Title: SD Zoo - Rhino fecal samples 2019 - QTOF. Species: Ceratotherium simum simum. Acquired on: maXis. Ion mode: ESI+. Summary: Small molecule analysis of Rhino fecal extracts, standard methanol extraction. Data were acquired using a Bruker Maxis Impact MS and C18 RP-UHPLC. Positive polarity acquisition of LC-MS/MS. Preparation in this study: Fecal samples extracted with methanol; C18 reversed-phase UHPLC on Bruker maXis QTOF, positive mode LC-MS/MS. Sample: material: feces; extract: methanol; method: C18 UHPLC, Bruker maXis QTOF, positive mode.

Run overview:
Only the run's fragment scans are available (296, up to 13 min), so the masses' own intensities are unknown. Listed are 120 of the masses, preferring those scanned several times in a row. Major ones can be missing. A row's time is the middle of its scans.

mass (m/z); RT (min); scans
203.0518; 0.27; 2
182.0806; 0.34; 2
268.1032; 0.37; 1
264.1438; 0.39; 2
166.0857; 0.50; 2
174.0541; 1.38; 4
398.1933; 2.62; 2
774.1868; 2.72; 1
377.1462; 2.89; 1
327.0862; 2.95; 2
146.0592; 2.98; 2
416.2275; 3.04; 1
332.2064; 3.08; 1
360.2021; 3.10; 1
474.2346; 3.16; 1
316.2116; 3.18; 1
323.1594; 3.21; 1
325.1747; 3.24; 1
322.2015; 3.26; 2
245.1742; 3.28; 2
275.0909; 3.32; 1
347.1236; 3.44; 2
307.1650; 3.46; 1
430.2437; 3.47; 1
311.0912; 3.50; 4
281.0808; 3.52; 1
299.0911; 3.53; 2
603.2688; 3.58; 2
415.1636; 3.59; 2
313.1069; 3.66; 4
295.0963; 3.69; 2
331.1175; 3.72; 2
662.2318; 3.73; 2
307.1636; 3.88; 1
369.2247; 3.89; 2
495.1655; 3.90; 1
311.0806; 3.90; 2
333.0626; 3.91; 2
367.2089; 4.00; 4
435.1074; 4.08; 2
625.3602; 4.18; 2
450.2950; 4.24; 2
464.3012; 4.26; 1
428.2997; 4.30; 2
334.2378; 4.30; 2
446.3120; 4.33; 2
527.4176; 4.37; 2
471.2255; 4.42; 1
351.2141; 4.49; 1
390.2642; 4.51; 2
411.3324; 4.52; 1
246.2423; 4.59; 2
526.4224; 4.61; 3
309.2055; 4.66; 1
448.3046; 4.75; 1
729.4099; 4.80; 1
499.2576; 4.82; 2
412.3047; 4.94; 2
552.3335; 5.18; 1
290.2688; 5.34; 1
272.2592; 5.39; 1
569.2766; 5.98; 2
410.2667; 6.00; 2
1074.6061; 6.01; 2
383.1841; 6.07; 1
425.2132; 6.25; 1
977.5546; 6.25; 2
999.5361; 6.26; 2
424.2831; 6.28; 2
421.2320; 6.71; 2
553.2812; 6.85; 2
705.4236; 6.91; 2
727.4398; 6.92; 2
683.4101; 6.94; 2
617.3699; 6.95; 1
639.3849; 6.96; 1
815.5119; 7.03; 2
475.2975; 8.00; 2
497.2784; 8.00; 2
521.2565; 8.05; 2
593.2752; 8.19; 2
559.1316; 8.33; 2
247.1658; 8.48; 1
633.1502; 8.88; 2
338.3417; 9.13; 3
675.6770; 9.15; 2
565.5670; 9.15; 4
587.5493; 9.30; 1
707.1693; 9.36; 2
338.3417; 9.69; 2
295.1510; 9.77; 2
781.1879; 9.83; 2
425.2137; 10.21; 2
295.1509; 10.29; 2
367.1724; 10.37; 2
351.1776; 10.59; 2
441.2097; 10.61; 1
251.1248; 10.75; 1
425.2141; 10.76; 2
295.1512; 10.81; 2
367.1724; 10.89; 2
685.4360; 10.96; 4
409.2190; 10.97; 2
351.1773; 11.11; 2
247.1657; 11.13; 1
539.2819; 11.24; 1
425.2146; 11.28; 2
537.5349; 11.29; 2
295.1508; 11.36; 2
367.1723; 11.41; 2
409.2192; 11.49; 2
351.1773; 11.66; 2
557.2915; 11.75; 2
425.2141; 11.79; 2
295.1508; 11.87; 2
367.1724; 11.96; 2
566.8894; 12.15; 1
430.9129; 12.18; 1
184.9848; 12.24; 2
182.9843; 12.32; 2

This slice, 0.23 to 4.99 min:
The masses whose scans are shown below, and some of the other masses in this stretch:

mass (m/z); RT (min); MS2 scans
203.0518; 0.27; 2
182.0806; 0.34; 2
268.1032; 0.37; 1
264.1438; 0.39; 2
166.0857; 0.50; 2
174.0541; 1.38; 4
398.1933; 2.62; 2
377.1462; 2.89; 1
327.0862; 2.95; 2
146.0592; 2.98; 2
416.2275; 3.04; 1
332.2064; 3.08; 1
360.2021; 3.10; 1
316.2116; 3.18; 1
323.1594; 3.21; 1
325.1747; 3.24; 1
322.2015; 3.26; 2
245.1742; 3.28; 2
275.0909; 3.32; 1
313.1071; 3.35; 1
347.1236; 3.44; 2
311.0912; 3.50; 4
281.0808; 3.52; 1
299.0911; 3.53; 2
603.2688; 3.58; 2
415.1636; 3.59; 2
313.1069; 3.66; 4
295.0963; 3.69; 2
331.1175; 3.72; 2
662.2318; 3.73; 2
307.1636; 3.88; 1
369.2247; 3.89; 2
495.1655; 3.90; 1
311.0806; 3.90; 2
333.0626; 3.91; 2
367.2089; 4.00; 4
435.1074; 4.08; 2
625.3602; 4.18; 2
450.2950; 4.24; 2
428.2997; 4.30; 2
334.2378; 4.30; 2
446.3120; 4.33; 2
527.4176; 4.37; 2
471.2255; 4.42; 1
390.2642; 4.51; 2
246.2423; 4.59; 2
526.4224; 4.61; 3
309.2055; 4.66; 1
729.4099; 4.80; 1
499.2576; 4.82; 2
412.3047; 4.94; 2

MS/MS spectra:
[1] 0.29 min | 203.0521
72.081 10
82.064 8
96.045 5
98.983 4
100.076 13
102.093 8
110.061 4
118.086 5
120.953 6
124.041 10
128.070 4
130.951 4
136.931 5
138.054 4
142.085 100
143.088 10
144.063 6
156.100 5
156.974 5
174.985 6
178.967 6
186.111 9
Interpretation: Reads as inorganic or metal-containing ion. This scan alone may not settle the call.

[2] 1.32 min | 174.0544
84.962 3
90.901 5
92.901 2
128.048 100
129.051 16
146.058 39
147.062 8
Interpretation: Tentatively 2-quinolinecarboxylic acid, O=C(O)c1ccc2ccccc2n1 (C10H7NO2, [M+H]+).
Chance of each structure for C10H7NO2 [M+H]+:
  2-quinolinecarboxylic acid, O=C(O)c1ccc2ccccc2n1: 0.64
  not listed: 0.36
Peak formulas, by exact mass:
  m/z 128.048 C9H6N+ (loss of CH2O2)
  m/z 146.058 C9H8NO+ (loss of CO)

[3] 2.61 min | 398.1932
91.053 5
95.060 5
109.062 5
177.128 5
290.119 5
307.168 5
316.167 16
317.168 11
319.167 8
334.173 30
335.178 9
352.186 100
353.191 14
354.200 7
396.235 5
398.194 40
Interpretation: Ion formula probably C18H28N3O7+.
Peak formulas, by exact mass:
  m/z 91.053 C7H7+
  m/z 95.060 C5H7N2+
  m/z 317.168 C14H25N2O6+ (loss of C4H3NO)
  m/z 334.173 C17H24N3O4+ (loss of CH2O2 + H2O)
  m/z 352.186 C17H26N3O5+ (loss of CH2O2)
  m/z 354.200 C17H28N3O5+ (loss of CO2)

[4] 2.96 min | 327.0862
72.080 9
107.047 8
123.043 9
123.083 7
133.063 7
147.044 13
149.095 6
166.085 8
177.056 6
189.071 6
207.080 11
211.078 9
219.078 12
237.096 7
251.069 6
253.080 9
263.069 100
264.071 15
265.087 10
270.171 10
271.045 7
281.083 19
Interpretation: The ion is C18H15O6+. This scan alone may not settle the call.
Peak formulas, by exact mass:
  m/z 123.043 C7H7O2+
  m/z 133.063 C9H9O+
  m/z 147.044 C9H7O2+
  m/z 207.080 C15H11O+
  m/z 219.078 C16H11O+
  m/z 251.069 C16H11O3+ (loss of C2H4O3)
  m/z 263.069 C17H11O3+ (loss of CH2O2 + H2O)

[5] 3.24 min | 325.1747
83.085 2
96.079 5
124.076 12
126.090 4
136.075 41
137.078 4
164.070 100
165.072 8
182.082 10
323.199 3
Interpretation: Ion formula probably C16H25N2O5+. This scan alone may not settle the call.
Peak formulas, by exact mass:
  m/z 96.079 C6H10N+
  m/z 124.076 C7H10NO+
  m/z 136.075 C8H10NO+
  m/z 164.070 C9H10NO2+

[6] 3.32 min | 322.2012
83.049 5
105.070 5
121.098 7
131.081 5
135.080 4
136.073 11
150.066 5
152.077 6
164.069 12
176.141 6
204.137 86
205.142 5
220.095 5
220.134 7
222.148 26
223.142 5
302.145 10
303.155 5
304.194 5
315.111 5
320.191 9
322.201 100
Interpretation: C18H28NO4+; most likely C18H27NO4 as [M+H]+. No structure assigned.
Peak formulas, by exact mass:
  m/z 83.049 C5H7O+
  m/z 135.080 C9H11O+
  m/z 164.069 C9H10NO2+
  m/z 176.141 C12H18N+
  m/z 204.137 C13H18NO+
  m/z 220.095 C12H14NO3+
  m/z 222.148 C13H20NO2+
  m/z 322.201 C18H28NO4+ (precursor)

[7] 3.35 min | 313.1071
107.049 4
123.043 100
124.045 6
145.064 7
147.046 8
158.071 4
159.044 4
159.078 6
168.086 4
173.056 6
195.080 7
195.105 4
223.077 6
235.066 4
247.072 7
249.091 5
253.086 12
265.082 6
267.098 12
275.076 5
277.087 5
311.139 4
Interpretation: C18H17O5+; most likely C18H16O5 as [M+H]+. No structure assigned.
Peak formulas, by exact mass:
  m/z 107.049 C7H7O+
  m/z 123.043 C7H7O2+
  m/z 145.064 C10H9O+
  m/z 159.078 C11H11O+
  m/z 195.080 C14H11O+
  m/z 247.072 C17H11O2+
  m/z 265.082 C17H13O3+ (loss of CH4O2)
  m/z 267.098 C17H15O3+ (loss of CH2O2)

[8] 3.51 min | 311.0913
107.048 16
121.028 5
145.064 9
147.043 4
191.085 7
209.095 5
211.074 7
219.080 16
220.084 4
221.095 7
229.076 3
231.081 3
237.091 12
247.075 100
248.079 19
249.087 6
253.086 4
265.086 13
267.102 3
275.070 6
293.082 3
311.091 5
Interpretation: C18H15O5+; most likely C18H14O5 as [M+H]+. No structure assigned.
Peak formulas, by exact mass:
  m/z 107.048 C7H7O+
  m/z 121.028 C7H5O2+
  m/z 145.064 C10H9O+
  m/z 191.085 C15H11+
  m/z 209.095 C15H13O+
  m/z 211.074 C14H11O2+
  m/z 219.080 C16H11O+ (loss of C2H4O4)
  m/z 221.095 C16H13O+ (loss of C2H2O4)
  m/z 247.075 C17H11O2+ (loss of CH2O2 + H2O)
  m/z 249.087 C17H13O2+ (loss of CH2O3)
  m/z 265.086 C17H13O3+ (loss of CH2O2)
  m/z 311.091 C18H15O5+ (precursor)

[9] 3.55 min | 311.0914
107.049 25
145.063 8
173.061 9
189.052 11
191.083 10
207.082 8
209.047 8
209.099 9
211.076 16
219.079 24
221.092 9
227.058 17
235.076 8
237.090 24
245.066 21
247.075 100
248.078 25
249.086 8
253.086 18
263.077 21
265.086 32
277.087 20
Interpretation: C18H15O5+; most likely C18H14O5 as [M+H]+. No structure assigned.
Peak formulas, by exact mass:
  m/z 107.049 C7H7O+
  m/z 145.063 C10H9O+
  m/z 189.052 C11H9O3+
  m/z 191.083 C15H11+
  m/z 219.079 C16H11O+ (loss of C2H4O4)
  m/z 237.090 C16H13O2+ (loss of C2H2O3)
  m/z 247.075 C17H11O2+ (loss of CH2O2 + H2O)
  m/z 265.086 C17H13O3+ (loss of CH2O2)

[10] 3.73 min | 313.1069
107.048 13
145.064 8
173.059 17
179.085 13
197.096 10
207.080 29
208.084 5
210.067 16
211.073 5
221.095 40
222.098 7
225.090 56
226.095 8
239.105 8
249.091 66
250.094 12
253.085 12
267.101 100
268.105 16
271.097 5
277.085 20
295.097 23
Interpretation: C18H17O5+; most likely C18H16O5 as [M+H]+. No structure assigned.
Peak formulas, by exact mass:
  m/z 107.048 C7H7O+
  m/z 145.064 C10H9O+
  m/z 173.059 C11H9O2+
  m/z 179.085 C14H11+
  m/z 197.096 C14H13O+
  m/z 207.080 C15H11O+
  m/z 221.095 C16H13O+ (loss of C2H4O4)
  m/z 225.090 C15H13O2+ (loss of C3H4O3)
  m/z 239.105 C16H15O2+ (loss of C2H2O3)
  m/z 249.091 C17H13O2+ (loss of CH2O2 + H2O)
  m/z 253.085 C16H13O3+ (loss of C2H4O2)
  m/z 267.101 C17H15O3+ (loss of CH2O2)
  m/z 277.085 C18H13O3+ (loss of 2 H2O)

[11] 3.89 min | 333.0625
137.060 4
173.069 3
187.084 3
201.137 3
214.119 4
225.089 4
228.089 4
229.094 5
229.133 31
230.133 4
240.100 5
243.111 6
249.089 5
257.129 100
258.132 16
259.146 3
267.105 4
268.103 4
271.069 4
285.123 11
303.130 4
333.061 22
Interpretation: The ion is C12H14N4NaO4S+. Another ion of the same compound would help confirm this. Some main peaks are unassigned, so the spectrum may be mixed.

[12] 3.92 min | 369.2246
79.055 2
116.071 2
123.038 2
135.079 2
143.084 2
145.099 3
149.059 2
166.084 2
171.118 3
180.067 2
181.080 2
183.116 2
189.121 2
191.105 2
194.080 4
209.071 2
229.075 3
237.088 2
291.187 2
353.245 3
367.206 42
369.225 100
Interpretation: Ion formula probably C18H34NaO6+. This scan alone may not settle the call.

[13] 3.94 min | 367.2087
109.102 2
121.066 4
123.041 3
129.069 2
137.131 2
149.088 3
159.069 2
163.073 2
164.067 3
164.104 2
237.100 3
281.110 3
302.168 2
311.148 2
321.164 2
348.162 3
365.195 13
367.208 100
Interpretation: Ion formula probably C18H32NaO6+. This scan alone may not settle the call.

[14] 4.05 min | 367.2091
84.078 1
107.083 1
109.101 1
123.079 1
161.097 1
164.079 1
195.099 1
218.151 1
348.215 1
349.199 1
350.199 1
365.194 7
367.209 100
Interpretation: Ion formula probably C18H32NaO6+. This scan alone may not settle the call.

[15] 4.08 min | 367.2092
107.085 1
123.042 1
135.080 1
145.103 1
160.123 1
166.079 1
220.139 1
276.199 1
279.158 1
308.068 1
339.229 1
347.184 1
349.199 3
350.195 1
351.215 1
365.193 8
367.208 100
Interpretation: Ion formula probably C18H32NaO6+. This scan alone may not settle the call.

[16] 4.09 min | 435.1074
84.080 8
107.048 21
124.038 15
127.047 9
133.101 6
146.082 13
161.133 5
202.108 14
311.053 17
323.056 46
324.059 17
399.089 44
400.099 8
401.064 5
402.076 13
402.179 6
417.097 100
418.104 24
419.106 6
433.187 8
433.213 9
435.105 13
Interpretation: Tentative formulas, best first: C21H21N2NaO5P+, score 0.13; C21H19F3N2O3P+, score 0.11. Low-mass fragments fit 133.101 C10H13+, 84.080 C5H10N+.

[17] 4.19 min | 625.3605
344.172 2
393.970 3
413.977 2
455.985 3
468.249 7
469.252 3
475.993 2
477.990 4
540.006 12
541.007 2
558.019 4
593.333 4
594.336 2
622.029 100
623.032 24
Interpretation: The ion is C34H49N4O7+. This scan alone may not settle the call. Some main peaks are unassigned, so the spectrum may be mixed.

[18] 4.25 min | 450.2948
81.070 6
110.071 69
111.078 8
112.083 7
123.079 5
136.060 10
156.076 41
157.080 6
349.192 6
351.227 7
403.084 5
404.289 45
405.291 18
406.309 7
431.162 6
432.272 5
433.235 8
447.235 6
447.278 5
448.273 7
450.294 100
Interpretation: C24H40N3O5+; most likely C24H39N3O5 as [M+H]+. No structure assigned.
Peak formulas, by exact mass:
  m/z 81.070 C6H9+
  m/z 110.071 C5H8N3+
  m/z 123.079 C8H11O+
  m/z 136.060 C4H10NO4+
  m/z 156.076 C6H10N3O2+
  m/z 404.289 C23H38N3O3+ (loss of CH2O2)
  m/z 450.294 C24H40N3O5+ (precursor)

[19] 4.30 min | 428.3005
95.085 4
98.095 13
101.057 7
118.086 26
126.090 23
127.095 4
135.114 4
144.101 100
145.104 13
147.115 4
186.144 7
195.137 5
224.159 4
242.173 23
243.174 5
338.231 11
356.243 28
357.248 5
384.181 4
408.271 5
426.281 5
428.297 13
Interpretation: Ion formula probably C23H42NO6+.
Peak formulas, by exact mass:
  m/z 98.095 C6H12N+
  m/z 118.086 C5H12NO2+
  m/z 126.090 C7H12NO+
  m/z 144.101 C7H14NO2+
  m/z 147.115 C11H15+
  m/z 195.137 C12H19O2+
  m/z 242.173 C13H24NO3+
  m/z 338.231 C19H32NO4+ (loss of C4H10O2)
  m/z 356.243 C19H34NO5+ (loss of C4H8O)
  m/z 428.297 C23H42NO6+ (precursor)

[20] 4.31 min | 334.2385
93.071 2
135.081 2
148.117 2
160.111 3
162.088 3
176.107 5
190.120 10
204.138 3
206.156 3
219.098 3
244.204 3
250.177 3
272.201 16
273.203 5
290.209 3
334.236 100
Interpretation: C20H32NO3+; most likely C20H31NO3 as [M+H]+. No structure assigned.
Peak formulas, by exact mass:
  m/z 135.081 C9H11O+
  m/z 160.111 C11H14N+
  m/z 190.120 C12H16NO+
  m/z 204.138 C13H18NO+
  m/z 244.204 C17H26N+ (loss of C3H6O3)
  m/z 250.177 C15H24NO2+ (loss of C5H8O)
  m/z 272.201 C18H26NO+ (loss of C2H6O2)
  m/z 290.209 C18H28NO2+ (loss of C2H4O)
  m/z 334.236 C20H32NO3+ (precursor)

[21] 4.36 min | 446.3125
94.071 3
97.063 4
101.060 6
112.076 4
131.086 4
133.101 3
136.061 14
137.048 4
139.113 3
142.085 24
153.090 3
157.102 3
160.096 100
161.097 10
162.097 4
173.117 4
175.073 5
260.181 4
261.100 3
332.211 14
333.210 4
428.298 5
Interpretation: Ion formula probably C23H44NO7+.
Chance of each structure for C23H43NO7 [M+H]+:
  CCC1CCC(C)C(OC2C(C)CC(C)C(OC3OCC(C)(O)C(NC)C3O)C2O)O1: 0.33
  not listed: 0.67
Peak formulas, by exact mass:
  m/z 101.060 C5H9O2+
  m/z 142.085 C7H12NO2+
  m/z 160.096 C7H14NO3+
  m/z 175.073 C11H11O2+
  m/z 428.298 C23H42NO6+ (loss of H2O)

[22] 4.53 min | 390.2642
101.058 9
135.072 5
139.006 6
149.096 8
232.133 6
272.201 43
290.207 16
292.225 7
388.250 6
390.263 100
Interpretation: The ion is C23H36NO4+. This scan alone may not settle the call.

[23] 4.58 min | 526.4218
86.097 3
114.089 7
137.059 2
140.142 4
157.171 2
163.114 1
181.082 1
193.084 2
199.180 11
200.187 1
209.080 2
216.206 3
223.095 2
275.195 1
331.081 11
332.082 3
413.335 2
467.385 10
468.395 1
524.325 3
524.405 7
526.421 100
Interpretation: Low-mass fragments fit 140.142 C9H18N+, 86.097 C5H12N+. Often a marker: 86.097 (leucine or isoleucine immonium); isomers are possible.

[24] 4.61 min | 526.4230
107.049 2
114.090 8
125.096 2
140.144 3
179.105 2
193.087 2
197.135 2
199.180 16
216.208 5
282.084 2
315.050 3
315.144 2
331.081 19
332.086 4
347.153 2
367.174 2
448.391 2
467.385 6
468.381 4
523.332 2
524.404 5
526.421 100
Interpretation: Low-mass fragments fit 125.096 C8H13O+, 107.049 C7H7O+.

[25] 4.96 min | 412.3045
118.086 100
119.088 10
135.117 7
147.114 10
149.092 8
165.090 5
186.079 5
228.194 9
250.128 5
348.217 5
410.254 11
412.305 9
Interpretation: Ion formula probably C23H42NO5+. This scan alone may not settle the call.
Peak formulas, by exact mass:
  m/z 118.086 C5H12NO2+
  m/z 135.117 C10H15+
  m/z 165.090 C10H13O2+
  m/z 228.194 C13H26NO2+
  m/z 412.305 C23H42NO5+ (precursor)

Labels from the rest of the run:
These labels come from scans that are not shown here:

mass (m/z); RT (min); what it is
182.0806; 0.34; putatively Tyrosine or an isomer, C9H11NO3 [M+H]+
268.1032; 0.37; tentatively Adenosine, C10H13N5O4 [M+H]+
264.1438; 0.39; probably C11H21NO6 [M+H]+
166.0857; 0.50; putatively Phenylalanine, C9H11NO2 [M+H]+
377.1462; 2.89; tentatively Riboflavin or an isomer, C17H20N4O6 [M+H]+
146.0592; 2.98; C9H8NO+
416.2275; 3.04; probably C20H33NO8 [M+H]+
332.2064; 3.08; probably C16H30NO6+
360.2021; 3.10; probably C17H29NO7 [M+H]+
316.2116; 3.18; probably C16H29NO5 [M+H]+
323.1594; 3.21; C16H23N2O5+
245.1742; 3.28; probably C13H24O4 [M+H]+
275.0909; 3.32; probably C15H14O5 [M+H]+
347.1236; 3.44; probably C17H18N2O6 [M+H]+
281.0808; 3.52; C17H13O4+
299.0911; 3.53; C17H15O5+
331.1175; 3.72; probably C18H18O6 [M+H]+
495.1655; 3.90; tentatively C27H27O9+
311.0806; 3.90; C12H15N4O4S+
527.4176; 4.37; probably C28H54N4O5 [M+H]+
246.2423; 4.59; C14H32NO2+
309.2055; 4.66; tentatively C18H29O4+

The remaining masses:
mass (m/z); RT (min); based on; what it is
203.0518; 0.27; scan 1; probably an inorganic or metal-containing ion
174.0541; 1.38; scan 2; tentatively 2-quinolinecarboxylic acid, C10H7NO2 [M+H]+
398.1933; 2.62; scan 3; tentatively C18H28N3O7+
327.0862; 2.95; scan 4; probably C18H15O6+
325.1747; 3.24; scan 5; tentatively C16H25N2O5+
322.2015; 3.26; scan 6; probably C18H27NO4 [M+H]+
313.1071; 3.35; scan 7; probably C18H16O5 [M+H]+
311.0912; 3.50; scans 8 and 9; probably C18H14O5 [M+H]+
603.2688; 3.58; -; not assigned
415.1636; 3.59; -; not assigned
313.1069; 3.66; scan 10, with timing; probably [M+H-H2O]+ of the molecule that gives 331.1175 (C18H18O6)
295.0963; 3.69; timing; probably [M+H-2H2O]+ of the molecule that gives 331.1175 (C18H18O6)
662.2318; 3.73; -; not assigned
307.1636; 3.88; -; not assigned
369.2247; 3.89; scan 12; tentatively C18H34NaO6+
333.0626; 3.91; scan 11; probably C12H14N4NaO4S+ (the spectrum may be mixed)
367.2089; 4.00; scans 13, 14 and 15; tentatively C18H32NaO6+
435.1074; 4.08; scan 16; not assigned
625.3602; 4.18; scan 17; probably C34H49N4O7+ (the spectrum may be mixed)
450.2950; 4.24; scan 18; probably C24H39N3O5 [M+H]+
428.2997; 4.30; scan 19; tentatively C23H42NO6+
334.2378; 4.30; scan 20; probably C20H31NO3 [M+H]+
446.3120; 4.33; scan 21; tentatively C23H44NO7+
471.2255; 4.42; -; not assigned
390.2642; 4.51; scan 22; probably C23H36NO4+
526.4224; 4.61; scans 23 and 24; not assigned
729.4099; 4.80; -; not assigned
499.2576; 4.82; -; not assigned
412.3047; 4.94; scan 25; tentatively C23H42NO5+

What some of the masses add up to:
- At 3.72 min, 3 masses probably come from one molecule, C18H18O6: 331.1175 [M+H]+, 313.1069 [M+H-H2O]+ and 295.0963 [M+H-2H2O]+.